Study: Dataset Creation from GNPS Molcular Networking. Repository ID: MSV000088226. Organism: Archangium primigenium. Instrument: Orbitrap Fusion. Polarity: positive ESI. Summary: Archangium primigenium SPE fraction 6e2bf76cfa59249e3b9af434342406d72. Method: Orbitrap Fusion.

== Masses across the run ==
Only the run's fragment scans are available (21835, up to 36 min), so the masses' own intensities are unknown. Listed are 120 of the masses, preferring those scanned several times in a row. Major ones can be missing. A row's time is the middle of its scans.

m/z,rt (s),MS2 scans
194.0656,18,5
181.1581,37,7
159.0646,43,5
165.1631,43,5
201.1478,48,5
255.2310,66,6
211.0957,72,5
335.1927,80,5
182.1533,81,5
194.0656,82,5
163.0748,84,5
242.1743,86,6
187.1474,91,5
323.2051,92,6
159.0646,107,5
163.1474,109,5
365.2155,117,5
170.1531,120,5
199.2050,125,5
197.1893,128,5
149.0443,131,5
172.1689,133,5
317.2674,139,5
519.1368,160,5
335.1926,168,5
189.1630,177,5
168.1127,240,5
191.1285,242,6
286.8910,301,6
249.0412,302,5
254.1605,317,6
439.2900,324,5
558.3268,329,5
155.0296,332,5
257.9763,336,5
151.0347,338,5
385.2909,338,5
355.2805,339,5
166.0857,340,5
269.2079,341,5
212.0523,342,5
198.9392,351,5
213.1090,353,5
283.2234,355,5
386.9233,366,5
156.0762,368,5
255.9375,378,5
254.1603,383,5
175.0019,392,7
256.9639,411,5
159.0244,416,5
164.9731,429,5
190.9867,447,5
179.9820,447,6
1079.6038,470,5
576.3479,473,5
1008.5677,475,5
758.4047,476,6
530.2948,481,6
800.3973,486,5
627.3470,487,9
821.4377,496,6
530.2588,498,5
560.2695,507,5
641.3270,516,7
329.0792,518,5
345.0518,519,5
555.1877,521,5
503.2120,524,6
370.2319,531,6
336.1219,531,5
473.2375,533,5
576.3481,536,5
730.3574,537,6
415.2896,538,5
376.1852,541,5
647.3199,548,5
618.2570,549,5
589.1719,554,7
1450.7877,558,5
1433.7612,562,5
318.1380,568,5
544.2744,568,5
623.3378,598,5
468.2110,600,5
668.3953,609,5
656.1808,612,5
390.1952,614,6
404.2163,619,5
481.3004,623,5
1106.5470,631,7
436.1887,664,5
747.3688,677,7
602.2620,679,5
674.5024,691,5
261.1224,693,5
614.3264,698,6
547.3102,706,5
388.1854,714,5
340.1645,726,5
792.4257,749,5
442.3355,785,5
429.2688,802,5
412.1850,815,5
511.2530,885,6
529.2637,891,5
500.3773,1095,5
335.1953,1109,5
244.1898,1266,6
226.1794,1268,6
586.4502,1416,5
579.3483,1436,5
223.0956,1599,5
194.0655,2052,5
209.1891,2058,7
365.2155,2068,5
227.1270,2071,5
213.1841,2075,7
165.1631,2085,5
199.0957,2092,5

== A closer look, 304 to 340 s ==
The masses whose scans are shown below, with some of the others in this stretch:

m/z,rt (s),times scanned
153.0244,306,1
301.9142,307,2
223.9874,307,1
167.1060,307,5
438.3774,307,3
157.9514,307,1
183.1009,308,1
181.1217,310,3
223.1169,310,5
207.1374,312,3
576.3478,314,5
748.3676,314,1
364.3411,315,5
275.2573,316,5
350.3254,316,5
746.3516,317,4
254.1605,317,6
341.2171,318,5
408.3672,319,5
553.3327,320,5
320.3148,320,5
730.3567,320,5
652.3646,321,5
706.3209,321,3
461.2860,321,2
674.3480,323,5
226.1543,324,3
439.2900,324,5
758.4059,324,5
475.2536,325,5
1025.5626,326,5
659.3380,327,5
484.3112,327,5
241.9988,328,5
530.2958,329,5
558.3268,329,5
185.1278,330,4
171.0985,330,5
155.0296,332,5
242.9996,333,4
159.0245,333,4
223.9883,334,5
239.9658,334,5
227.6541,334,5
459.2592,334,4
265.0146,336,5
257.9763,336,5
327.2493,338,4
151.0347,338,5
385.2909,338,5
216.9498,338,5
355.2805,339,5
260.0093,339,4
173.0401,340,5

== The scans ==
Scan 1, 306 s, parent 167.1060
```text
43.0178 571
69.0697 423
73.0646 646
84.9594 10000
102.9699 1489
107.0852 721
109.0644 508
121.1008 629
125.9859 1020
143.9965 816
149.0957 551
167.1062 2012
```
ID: Ion formula probably C10H15O2+. Some main peaks are unassigned, so the spectrum may be mixed.

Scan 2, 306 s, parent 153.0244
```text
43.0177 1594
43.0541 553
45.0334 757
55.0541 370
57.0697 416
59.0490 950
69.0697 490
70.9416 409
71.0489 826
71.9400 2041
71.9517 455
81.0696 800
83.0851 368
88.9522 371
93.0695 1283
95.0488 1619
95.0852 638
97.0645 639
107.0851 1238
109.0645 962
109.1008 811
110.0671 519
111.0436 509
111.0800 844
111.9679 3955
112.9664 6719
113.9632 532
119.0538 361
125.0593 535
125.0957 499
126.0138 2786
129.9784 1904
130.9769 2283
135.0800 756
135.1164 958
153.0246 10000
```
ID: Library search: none. No formula scored well. Losses from the precursor: HCN to 126.0138.

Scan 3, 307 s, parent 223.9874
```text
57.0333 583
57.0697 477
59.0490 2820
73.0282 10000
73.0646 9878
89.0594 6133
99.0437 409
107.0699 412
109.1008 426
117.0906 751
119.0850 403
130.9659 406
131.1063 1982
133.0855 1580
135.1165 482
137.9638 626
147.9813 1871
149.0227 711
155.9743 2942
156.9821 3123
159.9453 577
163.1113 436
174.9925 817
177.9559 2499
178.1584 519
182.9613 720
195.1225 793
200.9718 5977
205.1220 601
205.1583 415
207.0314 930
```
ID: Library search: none. No formula scored well. Fragments with one fitting formula: 73.0282 C3H5O2+, 57.0333 C3H5O+.

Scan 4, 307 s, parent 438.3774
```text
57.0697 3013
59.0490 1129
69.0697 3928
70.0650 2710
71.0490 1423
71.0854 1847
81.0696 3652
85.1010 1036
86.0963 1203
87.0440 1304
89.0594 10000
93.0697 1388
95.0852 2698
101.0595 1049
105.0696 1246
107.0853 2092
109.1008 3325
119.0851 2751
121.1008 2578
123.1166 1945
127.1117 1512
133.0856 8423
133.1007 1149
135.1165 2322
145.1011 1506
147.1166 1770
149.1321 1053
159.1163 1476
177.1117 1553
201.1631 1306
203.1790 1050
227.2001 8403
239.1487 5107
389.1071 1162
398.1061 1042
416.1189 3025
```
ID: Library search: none. No formula scored well. Fragments with one fitting formula: 159.1163 C12H15+, 149.1321 C11H17+, 147.1166 C11H15+, 145.1011 C11H13+, 135.1165 C10H15+, 133.1007 C10H13+, 133.0856 C6H13O3+, 127.1117 C8H15O+, 123.1166 C9H15+, 121.1008 C9H13+, 119.0851 C9H11+, 109.1008 C8H13+, 107.0853 C8H11+, 105.0696 C8H9+, 101.0595 C5H9O2+, 95.0852 C7H11+, 93.0697 C7H9+, 89.0594 C4H9O2+, 87.0440 C4H7O2+, 86.0963 C5H12N+, 85.1010 C6H13+, 81.0696 C6H9+, 71.0854 C5H11+, 71.0490 C4H7O+, 70.0650 C4H8N+, 69.0697 C5H9+, 59.0490 C3H7O+, 57.0697 C4H9+.

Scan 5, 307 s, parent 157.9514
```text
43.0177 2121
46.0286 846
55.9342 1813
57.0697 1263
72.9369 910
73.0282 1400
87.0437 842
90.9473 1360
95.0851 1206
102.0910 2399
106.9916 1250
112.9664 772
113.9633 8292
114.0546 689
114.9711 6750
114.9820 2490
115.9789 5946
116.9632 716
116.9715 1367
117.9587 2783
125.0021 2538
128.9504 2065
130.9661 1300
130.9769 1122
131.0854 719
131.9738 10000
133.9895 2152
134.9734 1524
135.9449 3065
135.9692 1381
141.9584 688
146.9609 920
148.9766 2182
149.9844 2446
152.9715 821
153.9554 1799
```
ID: Likely inorganic or metal-containing ion. Estimated probability 0.80.

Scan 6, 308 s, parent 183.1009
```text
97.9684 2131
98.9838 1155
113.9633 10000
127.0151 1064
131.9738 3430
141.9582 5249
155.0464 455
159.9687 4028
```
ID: Likely inorganic or metal-containing ion. Estimated probability 0.80.

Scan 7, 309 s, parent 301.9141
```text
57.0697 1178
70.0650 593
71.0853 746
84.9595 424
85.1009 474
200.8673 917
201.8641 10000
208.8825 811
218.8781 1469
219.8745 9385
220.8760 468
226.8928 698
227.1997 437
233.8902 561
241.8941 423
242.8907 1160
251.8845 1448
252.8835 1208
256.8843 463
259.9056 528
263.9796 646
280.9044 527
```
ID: Likely inorganic or metal-containing ion. Estimated probability 0.80.

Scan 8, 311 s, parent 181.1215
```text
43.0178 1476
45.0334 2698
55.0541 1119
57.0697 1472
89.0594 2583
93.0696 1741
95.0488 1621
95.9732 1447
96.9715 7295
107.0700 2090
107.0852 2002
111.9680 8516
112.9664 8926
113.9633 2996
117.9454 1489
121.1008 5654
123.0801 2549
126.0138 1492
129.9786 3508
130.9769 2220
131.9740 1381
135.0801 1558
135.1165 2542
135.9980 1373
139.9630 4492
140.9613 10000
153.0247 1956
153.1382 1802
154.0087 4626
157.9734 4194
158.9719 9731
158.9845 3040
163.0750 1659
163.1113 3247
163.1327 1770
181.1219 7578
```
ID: C11H17O2+; most likely C11H16O2 as [M+H]+. No structure assigned. Some main peaks are unassigned, so the spectrum may be mixed.

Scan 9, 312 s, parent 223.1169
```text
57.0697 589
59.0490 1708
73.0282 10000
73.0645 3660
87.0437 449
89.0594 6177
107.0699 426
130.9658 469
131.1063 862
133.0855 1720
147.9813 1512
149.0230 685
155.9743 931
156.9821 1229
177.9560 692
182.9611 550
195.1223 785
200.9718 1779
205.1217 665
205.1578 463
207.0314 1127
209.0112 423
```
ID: Tentatively 2-[2-[2-(2-hydroxyethoxy)ethoxy]ethoxy]ethyl formate, O=COCCOCCOCCOCCO (C9H18O6, [M+H]+). Estimated probability 0.50.
Assigned peaks: 57.0697 = C4H9+; 59.0490 = C3H7O+; 73.0282 = C3H5O2+; 73.0645 = C4H9O+; 87.0437 = C4H7O2+; 89.0594 = C4H9O2+; 107.0699 = C4H11O3+; 131.1063 = C7H15O2+; 133.0855 = C6H13O3+; 195.1223 = C8H19O5+
Chance of each structure for C9H18O6 [M+H]+: 2-[2-[2-(2-hydroxyethoxy)ethoxy]ethoxy]ethyl formate, O=COCCOCCOCCOCCO, p=0.50; none of these, p=0.50

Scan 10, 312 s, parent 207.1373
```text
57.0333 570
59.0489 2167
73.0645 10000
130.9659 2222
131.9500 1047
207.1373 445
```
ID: Ion formula probably C13H19O2+. Estimated probability 0.84.
Assigned peaks: 57.0333 = C3H5O+; 59.0489 = C3H7O+; 73.0645 = C4H9O+; 207.1373 = C13H19O2+ precursor

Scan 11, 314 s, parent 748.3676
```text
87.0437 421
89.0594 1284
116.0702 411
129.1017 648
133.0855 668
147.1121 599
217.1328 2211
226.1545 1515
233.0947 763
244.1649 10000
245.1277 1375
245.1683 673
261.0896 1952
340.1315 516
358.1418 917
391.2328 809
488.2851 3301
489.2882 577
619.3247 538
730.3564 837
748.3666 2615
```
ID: Tentatively CSCCC(NC(=O)C(N)CCC(=O)O)C(=O)N1CCCC1C(=O)NC(Cc1ccccc1)C(=O)N1CCCC1C(=O)NC(CCCCN)C(=O)O or a related isomer (C35H53N7O9S, [M+H]+). Estimated probability 0.52.
Assigned peaks: 87.0437 = C4H7O2+; 116.0702 = C5H10NO2+; 129.1017 = C6H13N2O+; 147.1121 = C6H15N2O2+; 217.1328 = C13H17N2O+; 226.1545 = C11H20N3O2+; 244.1649 = C11H22N3O3+; 245.1277 = C14H17N2O2+; 391.2328 = C20H31N4O4+; 619.3247 = C30H47N6O6S+; 730.3564 = C35H52N7O8S+; 748.3666 = C35H54N7O9S+ precursor
Chance of each structure for C35H53N7O9S [M+H]+: CSCCC(NC(=O)C(N)CCC(=O)O)C(=O)N1CCCC1C(=O)NC(Cc1ccccc1)C(=O)N1CCCC1C(=O)NC(CCCCN)C(=O)O, p=0.44; none of these, p=0.56

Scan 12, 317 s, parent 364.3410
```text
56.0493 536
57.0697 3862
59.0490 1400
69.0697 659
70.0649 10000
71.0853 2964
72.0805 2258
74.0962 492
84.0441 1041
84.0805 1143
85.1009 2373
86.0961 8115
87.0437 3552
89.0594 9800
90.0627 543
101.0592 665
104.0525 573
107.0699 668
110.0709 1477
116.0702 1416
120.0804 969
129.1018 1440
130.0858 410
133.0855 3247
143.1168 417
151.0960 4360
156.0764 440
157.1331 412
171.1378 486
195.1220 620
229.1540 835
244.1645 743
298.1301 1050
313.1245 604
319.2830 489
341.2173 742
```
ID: Ion formula probably C20H46NO4+. Estimated probability 0.81.
Assigned peaks: 57.0697 = C4H9+; 59.0490 = C3H7O+; 69.0697 = C5H9+; 71.0853 = C5H11+; 85.1009 = C6H13+; 87.0437 = C4H7O2+; 101.0592 = C5H9O2+; 107.0699 = C4H11O3+; 151.0960 = C6H15O4+; 171.1378 = C10H19O2+; 319.2830 = C18H39O4+

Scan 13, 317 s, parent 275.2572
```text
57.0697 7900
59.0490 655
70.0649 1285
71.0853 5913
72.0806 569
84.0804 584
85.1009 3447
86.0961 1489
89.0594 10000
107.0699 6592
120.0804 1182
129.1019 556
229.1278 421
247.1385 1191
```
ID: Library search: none. No formula scored well. Fragments with one fitting formula: 107.0699 C4H11O3+, 89.0594 C4H9O2+, 85.1009 C6H13+, 72.0806 C4H10N+, 71.0853 C5H11+, 70.0649 C4H8N+, 59.0490 C3H7O+, 57.0697 C4H9+.

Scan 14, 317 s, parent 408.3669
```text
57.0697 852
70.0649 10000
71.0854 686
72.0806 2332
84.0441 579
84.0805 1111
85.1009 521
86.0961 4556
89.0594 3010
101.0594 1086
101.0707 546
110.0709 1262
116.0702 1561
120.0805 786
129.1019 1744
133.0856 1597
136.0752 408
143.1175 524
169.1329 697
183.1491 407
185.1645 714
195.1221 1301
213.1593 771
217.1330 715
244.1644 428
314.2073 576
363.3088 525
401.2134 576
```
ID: Ion formula C22H50NO5+; adduct and structure open. This scan alone may not settle the call. Estimated probability 0.90.
Assigned peaks: 57.0697 = C4H9+; 71.0854 = C5H11+; 85.1009 = C6H13+; 101.0594 = C5H9O2+; 195.1221 = C8H19O5+; 363.3088 = C20H43O5+

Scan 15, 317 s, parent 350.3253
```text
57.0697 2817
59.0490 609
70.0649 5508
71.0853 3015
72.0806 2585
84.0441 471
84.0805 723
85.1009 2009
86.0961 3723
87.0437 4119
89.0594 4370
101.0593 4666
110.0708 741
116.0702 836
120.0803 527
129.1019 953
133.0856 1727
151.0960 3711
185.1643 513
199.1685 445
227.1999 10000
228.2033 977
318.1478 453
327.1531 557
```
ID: Ion formula probably C19H44NO4+. This scan alone may not settle the call. Estimated probability 0.87.
Assigned peaks: 57.0697 = C4H9+; 59.0490 = C3H7O+; 71.0853 = C5H11+; 85.1009 = C6H13+; 87.0437 = C4H7O2+; 101.0593 = C5H9O2+; 151.0960 = C6H15O4+

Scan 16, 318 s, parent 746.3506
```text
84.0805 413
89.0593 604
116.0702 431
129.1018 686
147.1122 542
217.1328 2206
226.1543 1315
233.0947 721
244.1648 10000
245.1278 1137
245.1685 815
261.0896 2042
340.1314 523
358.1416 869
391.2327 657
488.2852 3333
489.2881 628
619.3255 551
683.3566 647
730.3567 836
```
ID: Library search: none. No formula scored well. Fragments with one fitting formula: 147.1122 C6H15N2O2+, 129.1018 C6H13N2O+, 89.0593 C4H9O2+.

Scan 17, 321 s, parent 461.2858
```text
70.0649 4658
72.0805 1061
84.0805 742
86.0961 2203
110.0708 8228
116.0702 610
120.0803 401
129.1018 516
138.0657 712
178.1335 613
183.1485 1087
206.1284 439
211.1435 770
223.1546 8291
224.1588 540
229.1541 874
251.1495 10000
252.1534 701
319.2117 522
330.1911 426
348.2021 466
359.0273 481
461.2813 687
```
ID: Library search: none. No formula scored well. Fragments with one fitting formula: 138.0657 C6H8N3O+, 129.1018 C6H13N2O+, 116.0702 C5H10NO2+, 110.0708 C5H8N3+, 86.0961 C5H12N+, 84.0805 C5H10N+, 72.0805 C4H10N+, 70.0649 C4H8N+.

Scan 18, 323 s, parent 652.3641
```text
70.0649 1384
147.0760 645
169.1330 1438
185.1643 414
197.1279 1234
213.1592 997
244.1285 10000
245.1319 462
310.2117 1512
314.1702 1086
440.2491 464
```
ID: C30H50N7O9+; most likely C30H49N7O9 as [M+H]+. No structure assigned. Estimated probability 0.88.
Assigned peaks: 70.0649 = C4H8N+; 147.0760 = C5H11N2O3+; 169.1330 = C9H17N2O+; 185.1643 = C10H21N2O+; 197.1279 = C10H17N2O2+; 213.1592 = C11H21N2O2+; 244.1285 = C10H18N3O4+; 310.2117 = C16H28N3O3+; 314.1702 = C14H24N3O5+; 440.2491 = C20H34N5O6+

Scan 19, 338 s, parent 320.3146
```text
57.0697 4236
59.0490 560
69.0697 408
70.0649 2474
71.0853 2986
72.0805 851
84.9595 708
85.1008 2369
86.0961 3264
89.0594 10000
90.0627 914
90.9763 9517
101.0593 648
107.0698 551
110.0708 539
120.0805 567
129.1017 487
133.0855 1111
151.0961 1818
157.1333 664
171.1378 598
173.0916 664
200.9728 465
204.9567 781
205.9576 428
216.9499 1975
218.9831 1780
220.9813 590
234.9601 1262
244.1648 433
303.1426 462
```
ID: Ion formula probably C18H42NO3+. The call may need more than this one scan. Estimated probability 0.67.
Assigned peaks: 57.0697 = C4H9+; 59.0490 = C3H7O+; 69.0697 = C5H9+; 71.0853 = C5H11+; 85.1008 = C6H13+; 101.0593 = C5H9O2+; 107.0698 = C4H11O3+; 171.1378 = C10H19O2+

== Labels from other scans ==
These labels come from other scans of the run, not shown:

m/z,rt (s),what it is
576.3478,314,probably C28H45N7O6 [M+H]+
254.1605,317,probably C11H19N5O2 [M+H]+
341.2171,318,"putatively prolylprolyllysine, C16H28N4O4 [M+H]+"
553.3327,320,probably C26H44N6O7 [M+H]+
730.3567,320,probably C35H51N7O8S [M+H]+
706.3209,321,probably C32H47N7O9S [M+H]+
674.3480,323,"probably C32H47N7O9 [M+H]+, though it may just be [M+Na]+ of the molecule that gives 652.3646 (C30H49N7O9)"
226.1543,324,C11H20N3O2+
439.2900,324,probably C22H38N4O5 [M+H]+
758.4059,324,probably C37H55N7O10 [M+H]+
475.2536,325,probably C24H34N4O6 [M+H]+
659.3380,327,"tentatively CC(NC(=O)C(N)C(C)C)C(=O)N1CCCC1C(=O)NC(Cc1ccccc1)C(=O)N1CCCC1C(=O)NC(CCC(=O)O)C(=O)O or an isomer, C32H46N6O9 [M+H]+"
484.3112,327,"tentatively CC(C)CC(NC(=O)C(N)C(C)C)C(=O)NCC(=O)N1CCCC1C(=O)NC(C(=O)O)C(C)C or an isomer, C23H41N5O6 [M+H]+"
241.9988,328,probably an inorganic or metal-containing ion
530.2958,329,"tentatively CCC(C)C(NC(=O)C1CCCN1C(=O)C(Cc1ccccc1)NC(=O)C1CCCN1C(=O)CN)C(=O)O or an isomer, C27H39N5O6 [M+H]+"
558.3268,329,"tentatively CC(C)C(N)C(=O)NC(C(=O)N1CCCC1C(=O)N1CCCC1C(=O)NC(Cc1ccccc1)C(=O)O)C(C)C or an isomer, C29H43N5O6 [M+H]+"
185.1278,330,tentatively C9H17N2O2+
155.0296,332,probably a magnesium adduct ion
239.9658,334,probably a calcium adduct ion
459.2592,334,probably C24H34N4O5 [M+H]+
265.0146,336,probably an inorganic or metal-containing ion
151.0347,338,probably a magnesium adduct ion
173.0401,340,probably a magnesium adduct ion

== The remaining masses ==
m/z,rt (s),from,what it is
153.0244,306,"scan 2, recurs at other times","unassigned (perhaps background, or a peak's tail)"
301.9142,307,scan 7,probably an inorganic or metal-containing ion
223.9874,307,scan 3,unassigned
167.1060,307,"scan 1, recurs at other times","tentatively C10H15O2+ (the spectrum may be mixed) (perhaps background, or a peak's tail)"
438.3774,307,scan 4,unassigned
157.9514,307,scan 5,probably an inorganic or metal-containing ion
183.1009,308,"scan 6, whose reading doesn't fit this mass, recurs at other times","unassigned (perhaps background, or a peak's tail)"
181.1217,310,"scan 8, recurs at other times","probably C11H16O2 [M+H]+ (the spectrum may be mixed) (perhaps background, or a peak's tail)"
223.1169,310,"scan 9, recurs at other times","tentatively 2-[2-[2-(2-hydroxyethoxy)ethoxy]ethoxy]ethyl formate, C9H18O6 [M+H]+, usually a lab contaminant (perhaps background, or a peak's tail)"
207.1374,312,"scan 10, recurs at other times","tentatively C13H19O2+ (perhaps background, or a peak's tail)"
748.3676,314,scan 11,"tentatively CSCCC(NC(=O)C(N)CCC(=O)O)C(=O)N1CCCC1C(=O)NC(Cc1ccccc1)C(=O)N1CCCC1C(=O)NC(CCCCN)C(=O)O or an isomer, C35H53N7O9S [M+H]+"
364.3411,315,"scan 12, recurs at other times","tentatively C20H46NO4+ (perhaps background, or a peak's tail)"
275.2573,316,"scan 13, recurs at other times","unassigned (perhaps background, or a peak's tail)"
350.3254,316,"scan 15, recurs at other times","tentatively C19H44NO4+ (perhaps background, or a peak's tail)"
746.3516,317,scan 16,unassigned
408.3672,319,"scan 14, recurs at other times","probably C22H50NO5+ (perhaps background, or a peak's tail)"
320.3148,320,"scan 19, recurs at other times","tentatively C18H42NO3+ (perhaps background, or a peak's tail)"
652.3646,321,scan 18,probably C30H49N7O9 [M+H]+
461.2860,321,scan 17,unassigned
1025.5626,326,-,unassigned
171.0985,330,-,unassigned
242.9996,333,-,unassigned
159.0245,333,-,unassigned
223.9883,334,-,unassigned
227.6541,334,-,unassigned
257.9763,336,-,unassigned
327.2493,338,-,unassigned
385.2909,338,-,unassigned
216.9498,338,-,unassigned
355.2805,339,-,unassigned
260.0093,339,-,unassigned